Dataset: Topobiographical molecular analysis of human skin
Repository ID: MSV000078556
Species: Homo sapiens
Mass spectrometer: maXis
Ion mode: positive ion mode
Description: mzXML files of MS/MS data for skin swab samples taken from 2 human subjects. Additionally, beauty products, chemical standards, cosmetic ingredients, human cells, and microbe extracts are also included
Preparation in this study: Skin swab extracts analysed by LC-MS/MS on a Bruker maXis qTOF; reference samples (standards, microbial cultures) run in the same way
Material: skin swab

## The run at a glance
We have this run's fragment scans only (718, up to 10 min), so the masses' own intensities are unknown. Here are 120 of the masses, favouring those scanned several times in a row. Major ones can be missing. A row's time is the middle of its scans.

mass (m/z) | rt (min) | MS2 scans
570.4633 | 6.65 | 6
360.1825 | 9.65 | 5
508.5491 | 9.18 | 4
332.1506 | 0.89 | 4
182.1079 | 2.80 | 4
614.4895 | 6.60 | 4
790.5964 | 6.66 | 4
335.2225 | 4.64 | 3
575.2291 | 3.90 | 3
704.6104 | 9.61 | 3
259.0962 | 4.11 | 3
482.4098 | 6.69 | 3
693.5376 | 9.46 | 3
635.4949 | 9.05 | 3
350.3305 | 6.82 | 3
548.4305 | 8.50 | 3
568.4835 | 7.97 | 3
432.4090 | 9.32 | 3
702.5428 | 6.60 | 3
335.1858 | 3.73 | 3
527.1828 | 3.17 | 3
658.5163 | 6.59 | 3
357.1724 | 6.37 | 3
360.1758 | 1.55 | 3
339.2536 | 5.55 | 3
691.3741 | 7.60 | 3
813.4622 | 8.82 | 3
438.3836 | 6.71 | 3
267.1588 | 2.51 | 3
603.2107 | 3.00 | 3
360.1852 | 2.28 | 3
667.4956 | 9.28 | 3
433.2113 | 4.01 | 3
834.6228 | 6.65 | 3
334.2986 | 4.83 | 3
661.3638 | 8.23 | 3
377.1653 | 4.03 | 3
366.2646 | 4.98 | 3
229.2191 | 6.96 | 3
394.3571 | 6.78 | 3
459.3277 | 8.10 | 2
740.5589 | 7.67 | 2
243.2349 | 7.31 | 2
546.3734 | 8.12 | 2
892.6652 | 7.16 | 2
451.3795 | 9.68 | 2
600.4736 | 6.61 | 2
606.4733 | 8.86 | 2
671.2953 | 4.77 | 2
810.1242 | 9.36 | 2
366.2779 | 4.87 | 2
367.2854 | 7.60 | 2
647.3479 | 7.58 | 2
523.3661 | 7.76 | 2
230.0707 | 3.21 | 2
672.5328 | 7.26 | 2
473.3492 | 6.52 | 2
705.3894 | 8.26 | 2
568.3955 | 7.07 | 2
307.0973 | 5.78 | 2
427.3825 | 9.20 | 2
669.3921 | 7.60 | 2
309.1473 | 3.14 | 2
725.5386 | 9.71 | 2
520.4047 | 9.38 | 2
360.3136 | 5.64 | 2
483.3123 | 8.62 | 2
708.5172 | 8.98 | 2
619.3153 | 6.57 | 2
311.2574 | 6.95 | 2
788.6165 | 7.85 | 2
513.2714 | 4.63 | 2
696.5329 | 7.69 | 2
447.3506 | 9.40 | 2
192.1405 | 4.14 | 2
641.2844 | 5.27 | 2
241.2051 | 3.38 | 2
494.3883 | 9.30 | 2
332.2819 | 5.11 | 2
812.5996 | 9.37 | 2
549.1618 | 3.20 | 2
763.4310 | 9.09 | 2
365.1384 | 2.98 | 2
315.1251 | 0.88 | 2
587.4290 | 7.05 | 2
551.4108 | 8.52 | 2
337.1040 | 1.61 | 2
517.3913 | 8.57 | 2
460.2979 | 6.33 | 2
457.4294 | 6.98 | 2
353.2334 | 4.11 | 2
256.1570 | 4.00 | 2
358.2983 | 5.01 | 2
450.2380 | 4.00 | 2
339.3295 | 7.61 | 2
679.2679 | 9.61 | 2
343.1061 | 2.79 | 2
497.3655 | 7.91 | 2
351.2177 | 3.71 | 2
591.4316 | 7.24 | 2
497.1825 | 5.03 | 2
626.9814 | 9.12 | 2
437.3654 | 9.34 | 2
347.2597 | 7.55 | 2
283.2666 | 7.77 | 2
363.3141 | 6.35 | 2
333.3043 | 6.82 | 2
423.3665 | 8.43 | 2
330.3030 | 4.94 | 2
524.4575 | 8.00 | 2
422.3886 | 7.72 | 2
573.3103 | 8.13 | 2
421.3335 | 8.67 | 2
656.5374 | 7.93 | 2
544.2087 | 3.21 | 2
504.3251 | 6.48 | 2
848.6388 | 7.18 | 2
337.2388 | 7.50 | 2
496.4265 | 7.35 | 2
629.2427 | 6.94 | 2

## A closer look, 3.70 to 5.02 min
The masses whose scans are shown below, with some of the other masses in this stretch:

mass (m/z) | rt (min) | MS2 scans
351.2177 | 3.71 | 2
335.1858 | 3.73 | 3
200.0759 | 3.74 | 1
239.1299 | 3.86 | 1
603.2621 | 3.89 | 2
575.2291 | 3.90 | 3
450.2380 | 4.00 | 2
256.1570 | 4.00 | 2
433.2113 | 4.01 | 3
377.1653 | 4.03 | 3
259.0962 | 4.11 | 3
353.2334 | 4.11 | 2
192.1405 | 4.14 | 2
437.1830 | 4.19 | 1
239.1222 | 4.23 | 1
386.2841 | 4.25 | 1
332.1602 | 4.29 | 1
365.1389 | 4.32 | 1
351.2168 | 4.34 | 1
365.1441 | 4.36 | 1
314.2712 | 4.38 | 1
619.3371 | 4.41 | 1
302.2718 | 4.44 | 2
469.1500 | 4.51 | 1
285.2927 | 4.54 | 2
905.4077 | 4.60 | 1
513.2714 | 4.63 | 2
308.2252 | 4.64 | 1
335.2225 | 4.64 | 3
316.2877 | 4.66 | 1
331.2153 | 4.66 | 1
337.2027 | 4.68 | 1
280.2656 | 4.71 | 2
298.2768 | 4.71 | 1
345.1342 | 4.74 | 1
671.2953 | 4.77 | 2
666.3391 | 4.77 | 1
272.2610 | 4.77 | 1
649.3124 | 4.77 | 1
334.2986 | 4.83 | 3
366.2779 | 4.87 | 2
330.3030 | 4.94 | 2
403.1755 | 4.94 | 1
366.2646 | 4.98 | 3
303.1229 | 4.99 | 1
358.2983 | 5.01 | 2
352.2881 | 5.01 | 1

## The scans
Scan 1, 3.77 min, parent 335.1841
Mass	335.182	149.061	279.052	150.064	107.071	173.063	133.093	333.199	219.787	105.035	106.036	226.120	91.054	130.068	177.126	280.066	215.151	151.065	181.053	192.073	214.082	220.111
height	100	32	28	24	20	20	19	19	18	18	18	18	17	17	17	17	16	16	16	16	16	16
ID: Tentative composition C17H28NaO5+. Another ion of the same compound would help confirm this. Some main peaks are unassigned, so the spectrum may be mixed.

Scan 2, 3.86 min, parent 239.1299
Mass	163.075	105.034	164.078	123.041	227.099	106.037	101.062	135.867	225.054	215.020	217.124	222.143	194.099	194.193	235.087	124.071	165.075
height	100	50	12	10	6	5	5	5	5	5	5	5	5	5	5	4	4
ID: Tentative composition C13H19O4+. A better scan would help confirm this. (p = 0.69).
Fragment ions:
105.034: C7H5O+
163.075: C10H11O2+
Ranked candidates for C13H18O4 [M+H]+:
1-(2-hydroxypropoxy)propan-2-yl benzoate, CC(O)COCC(C)OC(=O)c1ccccc1: 0.12
1-(1-hydroxypropan-2-yloxy)propan-2-yl benzoate, CC(CO)OCC(C)OC(=O)c1ccccc1: 0.06
2-(2-hydroxypropoxy)propyl benzoate, CC(O)COC(C)COC(=O)c1ccccc1: 0.05
3-(3-hydroxypropoxy)propyl benzoate, O=C(OCCCOCCCO)c1ccccc1: 0.04
2-(1-hydroxypropan-2-yloxy)propyl benzoate, CC(CO)OC(C)COC(=O)c1ccccc1: 0.03
none of these: 0.70

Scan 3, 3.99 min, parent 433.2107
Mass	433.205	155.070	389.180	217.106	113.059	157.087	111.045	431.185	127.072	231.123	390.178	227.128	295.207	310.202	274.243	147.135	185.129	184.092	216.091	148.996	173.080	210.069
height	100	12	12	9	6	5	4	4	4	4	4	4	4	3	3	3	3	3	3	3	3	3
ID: Tentative composition C20H33O10+. A better scan would help confirm this. (p = 0.53).
Fragment ions:
111.045: C6H7O2+
113.059: C6H9O2+
155.070: C8H11O3+
157.087: C8H13O3+
173.080: C8H13O4+
217.106: C10H17O5+
227.128: C12H19O4+
231.123: C11H19O5+
389.180: C18H29O9+
433.205: C20H33O10+ precursor

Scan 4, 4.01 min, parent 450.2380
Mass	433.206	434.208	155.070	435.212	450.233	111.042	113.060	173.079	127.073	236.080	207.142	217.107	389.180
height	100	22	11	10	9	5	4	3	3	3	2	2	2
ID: Tentatively 1,4,7,14,17,20-hexaoxacyclohexacosane-8,13,21,26-tetrone, O=C1CCCCC(=O)OCCOCCOC(=O)CCCCC(=O)OCCOCCO1 (C20H32O10, [M+NH4]+). (p = 0.69). Class: Carboxylic acids and derivatives.
Fragment ions:
111.042: C6H7O2+
155.070: C8H11O3+
433.206: C20H33O10+
450.233: C20H36NO10+ precursor
Ranked candidates for C20H32O10 [M+NH4]+:
1,4,7,14,17,20-hexaoxacyclohexacosane-8,13,21,26-tetrone, O=C1CCCCC(=O)OCCOCCOC(=O)CCCCC(=O)OCCOCCO1: 0.69
none of these: 0.31

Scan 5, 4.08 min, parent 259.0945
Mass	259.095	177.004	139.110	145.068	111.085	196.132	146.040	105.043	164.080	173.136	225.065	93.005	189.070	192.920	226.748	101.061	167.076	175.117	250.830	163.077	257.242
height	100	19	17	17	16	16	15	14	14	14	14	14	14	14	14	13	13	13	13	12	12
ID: Tentative composition C13H16NaO4+. Another ion of the same compound would help confirm this. Some main peaks are unassigned, so the spectrum may be mixed.

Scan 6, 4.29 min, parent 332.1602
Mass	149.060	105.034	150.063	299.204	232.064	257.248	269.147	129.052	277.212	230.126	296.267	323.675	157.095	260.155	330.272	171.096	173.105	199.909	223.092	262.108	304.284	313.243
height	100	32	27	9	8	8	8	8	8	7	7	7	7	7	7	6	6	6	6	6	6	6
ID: Tentative composition C16H27ClNO4+. This spectrum alone may not be enough to confirm it. (p = 0.69).
Fragment ions:
105.034: C7H5O+
149.060: C9H9O2+
Ranked candidates for C16H23ClO4 [M+NH4]+:
O=C(OCCOCCOCCCCCCl)c1ccccc1 (in silico): 0.14
none of these: 0.86

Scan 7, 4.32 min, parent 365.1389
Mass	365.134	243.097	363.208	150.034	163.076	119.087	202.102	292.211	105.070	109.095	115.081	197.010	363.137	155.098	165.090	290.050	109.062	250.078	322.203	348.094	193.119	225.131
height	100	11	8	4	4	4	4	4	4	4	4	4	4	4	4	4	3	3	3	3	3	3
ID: Tentative composition C20H22NaO5+. Another ion of the same compound would help confirm this.

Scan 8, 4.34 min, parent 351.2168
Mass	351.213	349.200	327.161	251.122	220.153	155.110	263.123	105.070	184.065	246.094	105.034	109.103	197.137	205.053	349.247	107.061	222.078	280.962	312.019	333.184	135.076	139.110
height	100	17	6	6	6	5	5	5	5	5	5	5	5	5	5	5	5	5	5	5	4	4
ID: Tentative composition C18H32NaO5+. Another ion of the same compound would help confirm this.

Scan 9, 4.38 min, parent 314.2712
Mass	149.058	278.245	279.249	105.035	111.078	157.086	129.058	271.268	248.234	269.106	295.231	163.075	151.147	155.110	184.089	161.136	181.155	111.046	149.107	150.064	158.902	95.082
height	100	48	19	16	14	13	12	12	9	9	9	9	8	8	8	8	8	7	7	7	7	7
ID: Tentative composition C18H36NO3+. A better scan would help confirm this.

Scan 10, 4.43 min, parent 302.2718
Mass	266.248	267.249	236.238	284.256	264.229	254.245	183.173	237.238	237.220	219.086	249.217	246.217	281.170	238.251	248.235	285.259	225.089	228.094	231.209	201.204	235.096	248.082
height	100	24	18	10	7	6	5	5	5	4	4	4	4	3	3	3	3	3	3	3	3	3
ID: A weak lead: SPB 17:1;O3, C17H35NO3, [M+H]+. (p = 0.64).
Fragment ions:
183.173: C12H23O+
236.238: C16H30N+
237.220: C16H29O+
254.245: C16H32NO+
266.248: C17H32NO+
284.256: C17H34NO2+

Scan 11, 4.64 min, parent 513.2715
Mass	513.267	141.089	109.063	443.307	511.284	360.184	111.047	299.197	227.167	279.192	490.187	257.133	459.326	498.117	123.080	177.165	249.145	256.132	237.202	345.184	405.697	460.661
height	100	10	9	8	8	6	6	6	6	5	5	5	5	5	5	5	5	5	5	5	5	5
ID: Tentative composition C24H42NaO10+. Another ion of the same compound would help confirm this.

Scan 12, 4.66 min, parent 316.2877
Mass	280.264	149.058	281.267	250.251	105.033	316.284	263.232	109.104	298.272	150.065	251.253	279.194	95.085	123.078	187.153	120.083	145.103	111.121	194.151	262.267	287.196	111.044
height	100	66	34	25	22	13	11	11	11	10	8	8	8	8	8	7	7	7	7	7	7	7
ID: Tentative composition C18H38NO3+. (p = 0.54).
Fragment ions:
95.085: C7H11+
111.044: C6H7O2+
123.078: C8H11O+
250.251: C17H32N+
280.264: C18H34NO+
298.272: C18H36NO2+
316.284: C18H38NO3+ precursor

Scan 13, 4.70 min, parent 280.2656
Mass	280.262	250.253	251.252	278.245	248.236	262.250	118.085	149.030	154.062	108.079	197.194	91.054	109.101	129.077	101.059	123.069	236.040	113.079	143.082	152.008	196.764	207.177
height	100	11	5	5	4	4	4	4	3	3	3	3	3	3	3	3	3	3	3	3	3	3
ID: Tentative composition C18H34NO+.

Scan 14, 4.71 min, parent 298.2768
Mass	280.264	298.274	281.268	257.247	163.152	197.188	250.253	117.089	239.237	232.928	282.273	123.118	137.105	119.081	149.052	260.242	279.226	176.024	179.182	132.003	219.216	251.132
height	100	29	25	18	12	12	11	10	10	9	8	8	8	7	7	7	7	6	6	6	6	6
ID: Tentative composition C18H36NO2+. (p = 0.78).
Fragment ions:
117.089: C6H13O2+
123.118: C9H15+
197.188: C13H25O+
239.237: C16H31O+
250.253: C17H32N+
257.247: C16H33O2+
280.264: C18H34NO+
298.274: C18H36NO2+ precursor

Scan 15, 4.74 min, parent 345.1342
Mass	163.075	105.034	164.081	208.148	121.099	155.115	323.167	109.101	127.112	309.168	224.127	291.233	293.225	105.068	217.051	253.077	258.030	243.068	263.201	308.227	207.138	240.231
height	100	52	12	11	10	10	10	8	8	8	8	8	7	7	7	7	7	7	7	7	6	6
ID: Tentative composition C19H21O6+. A better scan would help confirm this. (p = 0.78).
Fragment ions:
105.034: C7H5O+
105.068: C8H9+
109.101: C8H13+
121.099: C9H13+
127.112: C8H15O+
163.075: C10H11O2+

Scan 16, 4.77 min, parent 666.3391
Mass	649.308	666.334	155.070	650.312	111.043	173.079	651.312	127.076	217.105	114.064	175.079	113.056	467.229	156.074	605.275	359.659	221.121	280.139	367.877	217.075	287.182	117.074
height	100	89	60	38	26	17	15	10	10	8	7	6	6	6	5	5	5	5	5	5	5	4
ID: C30H52NO15+; most likely C30H48O15 as [M+NH4]+. No structure assigned. A better scan would help confirm this. (p = 0.71).
Fragment ions:
111.043: C6H7O2+
127.076: C7H11O2+
155.070: C8H11O3+
173.079: C8H13O4+
217.105: C10H17O5+
280.139: C11H22NO7+
287.182: C15H27O5+
605.275: C28H45O14+
649.308: C30H49O15+
666.334: C30H52NO15+ precursor
Ranked candidates for C30H48O15 [M+NH4]+:
O=C1CCCCC(=O)OCCOCCOC(=O)CCCCC(=O)OCCOCCOC(=O)CCCCC(=O)OCCOCCO1 (in silico): 0.15
none of these: 0.85

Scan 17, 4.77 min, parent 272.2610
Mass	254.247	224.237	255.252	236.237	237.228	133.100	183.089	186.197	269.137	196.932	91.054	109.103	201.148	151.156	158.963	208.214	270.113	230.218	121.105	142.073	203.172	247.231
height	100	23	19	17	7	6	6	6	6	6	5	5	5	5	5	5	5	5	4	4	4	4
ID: Tentative composition C16H34NO2+. (p = 0.79).
Fragment ions:
91.054: C7H7+
133.100: C10H13+
224.237: C15H30N+
236.237: C16H30N+
254.247: C16H32NO+

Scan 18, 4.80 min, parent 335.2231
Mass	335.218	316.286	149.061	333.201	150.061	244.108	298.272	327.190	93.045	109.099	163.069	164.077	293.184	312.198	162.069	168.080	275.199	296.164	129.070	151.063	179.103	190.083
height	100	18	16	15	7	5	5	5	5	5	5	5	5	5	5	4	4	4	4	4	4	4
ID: Tentative composition C20H31O4+. A better scan would help confirm this.

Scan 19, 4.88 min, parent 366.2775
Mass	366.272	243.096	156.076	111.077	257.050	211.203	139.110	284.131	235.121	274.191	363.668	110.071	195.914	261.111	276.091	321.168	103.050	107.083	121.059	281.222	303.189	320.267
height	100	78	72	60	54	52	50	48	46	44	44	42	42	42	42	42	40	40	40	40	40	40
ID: Composition C20H36N3O3+; not identified further. A better scan would help confirm this.

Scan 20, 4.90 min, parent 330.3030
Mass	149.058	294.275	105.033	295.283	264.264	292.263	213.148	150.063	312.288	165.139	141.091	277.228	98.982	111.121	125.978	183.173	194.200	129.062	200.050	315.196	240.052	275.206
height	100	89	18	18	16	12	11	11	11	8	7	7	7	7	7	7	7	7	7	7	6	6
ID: Tentative composition C19H40NO3+. A better scan would help confirm this.

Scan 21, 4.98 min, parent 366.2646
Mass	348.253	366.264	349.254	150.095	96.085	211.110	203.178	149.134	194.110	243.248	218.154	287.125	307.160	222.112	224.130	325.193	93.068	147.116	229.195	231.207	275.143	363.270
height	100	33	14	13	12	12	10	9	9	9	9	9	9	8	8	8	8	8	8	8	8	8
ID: Tentative composition C21H36NO4+. (p = 0.57).
Fragment ions:
93.068: C7H9+
147.116: C11H15+
203.178: C15H23+
218.154: C14H20NO+
222.112: C12H16NO3+
229.195: C17H25+
231.207: C17H27+
348.253: C21H34NO3+
366.264: C21H36NO4+ precursor

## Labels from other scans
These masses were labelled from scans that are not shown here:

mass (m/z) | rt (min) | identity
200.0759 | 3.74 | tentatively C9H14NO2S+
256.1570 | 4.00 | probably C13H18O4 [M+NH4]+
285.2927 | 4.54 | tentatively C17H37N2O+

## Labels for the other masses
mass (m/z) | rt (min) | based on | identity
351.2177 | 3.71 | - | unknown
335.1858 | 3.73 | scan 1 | tentatively C17H28NaO5+ (the spectrum may be mixed)
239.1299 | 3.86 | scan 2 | tentatively C13H19O4+
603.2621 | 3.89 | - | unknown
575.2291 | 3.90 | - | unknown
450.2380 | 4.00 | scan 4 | tentatively 1,4,7,14,17,20-hexaoxacyclohexacosane-8,13,21,26-tetrone, C20H32O10 [M+NH4]+, usually a lab contaminant
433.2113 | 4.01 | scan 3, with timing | probably [M+H]+ of the molecule that gives 450.2380 (C20H32O10), usually a lab contaminant
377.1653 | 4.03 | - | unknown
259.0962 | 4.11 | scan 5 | tentatively C13H16NaO4+ (the spectrum may be mixed)
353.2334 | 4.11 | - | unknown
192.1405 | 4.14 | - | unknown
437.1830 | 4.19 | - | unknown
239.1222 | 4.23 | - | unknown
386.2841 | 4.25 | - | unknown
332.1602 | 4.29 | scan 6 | tentatively C16H27ClNO4+
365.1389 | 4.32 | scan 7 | tentatively C20H22NaO5+
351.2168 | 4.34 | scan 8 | tentatively C18H32NaO5+
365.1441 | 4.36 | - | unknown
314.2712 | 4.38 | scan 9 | tentatively C18H36NO3+
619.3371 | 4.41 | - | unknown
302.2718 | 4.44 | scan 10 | tentatively SPB 17:1;O3, C17H35NO3 [M+H]+
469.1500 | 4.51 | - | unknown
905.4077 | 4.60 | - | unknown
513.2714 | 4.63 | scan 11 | tentatively C24H42NaO10+
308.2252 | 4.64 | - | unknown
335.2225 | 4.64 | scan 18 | tentatively C20H31O4+
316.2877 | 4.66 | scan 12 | tentatively C18H38NO3+
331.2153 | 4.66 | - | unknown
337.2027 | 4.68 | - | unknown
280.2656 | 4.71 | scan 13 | tentatively C18H34NO+
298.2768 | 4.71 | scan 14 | tentatively C18H36NO2+
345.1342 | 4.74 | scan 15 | tentatively C19H21O6+
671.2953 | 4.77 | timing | probably [M+Na]+ of the molecule that gives 666.3391 (C30H48O15)
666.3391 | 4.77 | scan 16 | probably C30H48O15 [M+NH4]+
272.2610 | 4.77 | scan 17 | tentatively C16H34NO2+
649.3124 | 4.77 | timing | probably [M+H]+ of the molecule that gives 666.3391 (C30H48O15)
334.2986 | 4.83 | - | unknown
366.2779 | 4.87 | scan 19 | probably C20H36N3O3+
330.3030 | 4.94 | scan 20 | tentatively C19H40NO3+
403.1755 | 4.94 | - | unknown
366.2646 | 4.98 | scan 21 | tentatively C21H36NO4+
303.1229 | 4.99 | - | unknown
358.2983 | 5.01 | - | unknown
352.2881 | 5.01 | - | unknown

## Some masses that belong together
- At 4.00 min, 2 masses probably come from one molecule, tentatively 1,4,7,14,17,20-hexaoxacyclohexacosane-8,13,21,26-tetrone (C20H32O10), usually a lab contaminant: 450.2380 [M+NH4]+ and 433.2113 [M+H]+.
- At 4.77 min, 3 masses probably come from one molecule, C30H48O15: 666.3391 [M+NH4]+, 649.3124 [M+H]+ and 671.2953 [M+Na]+.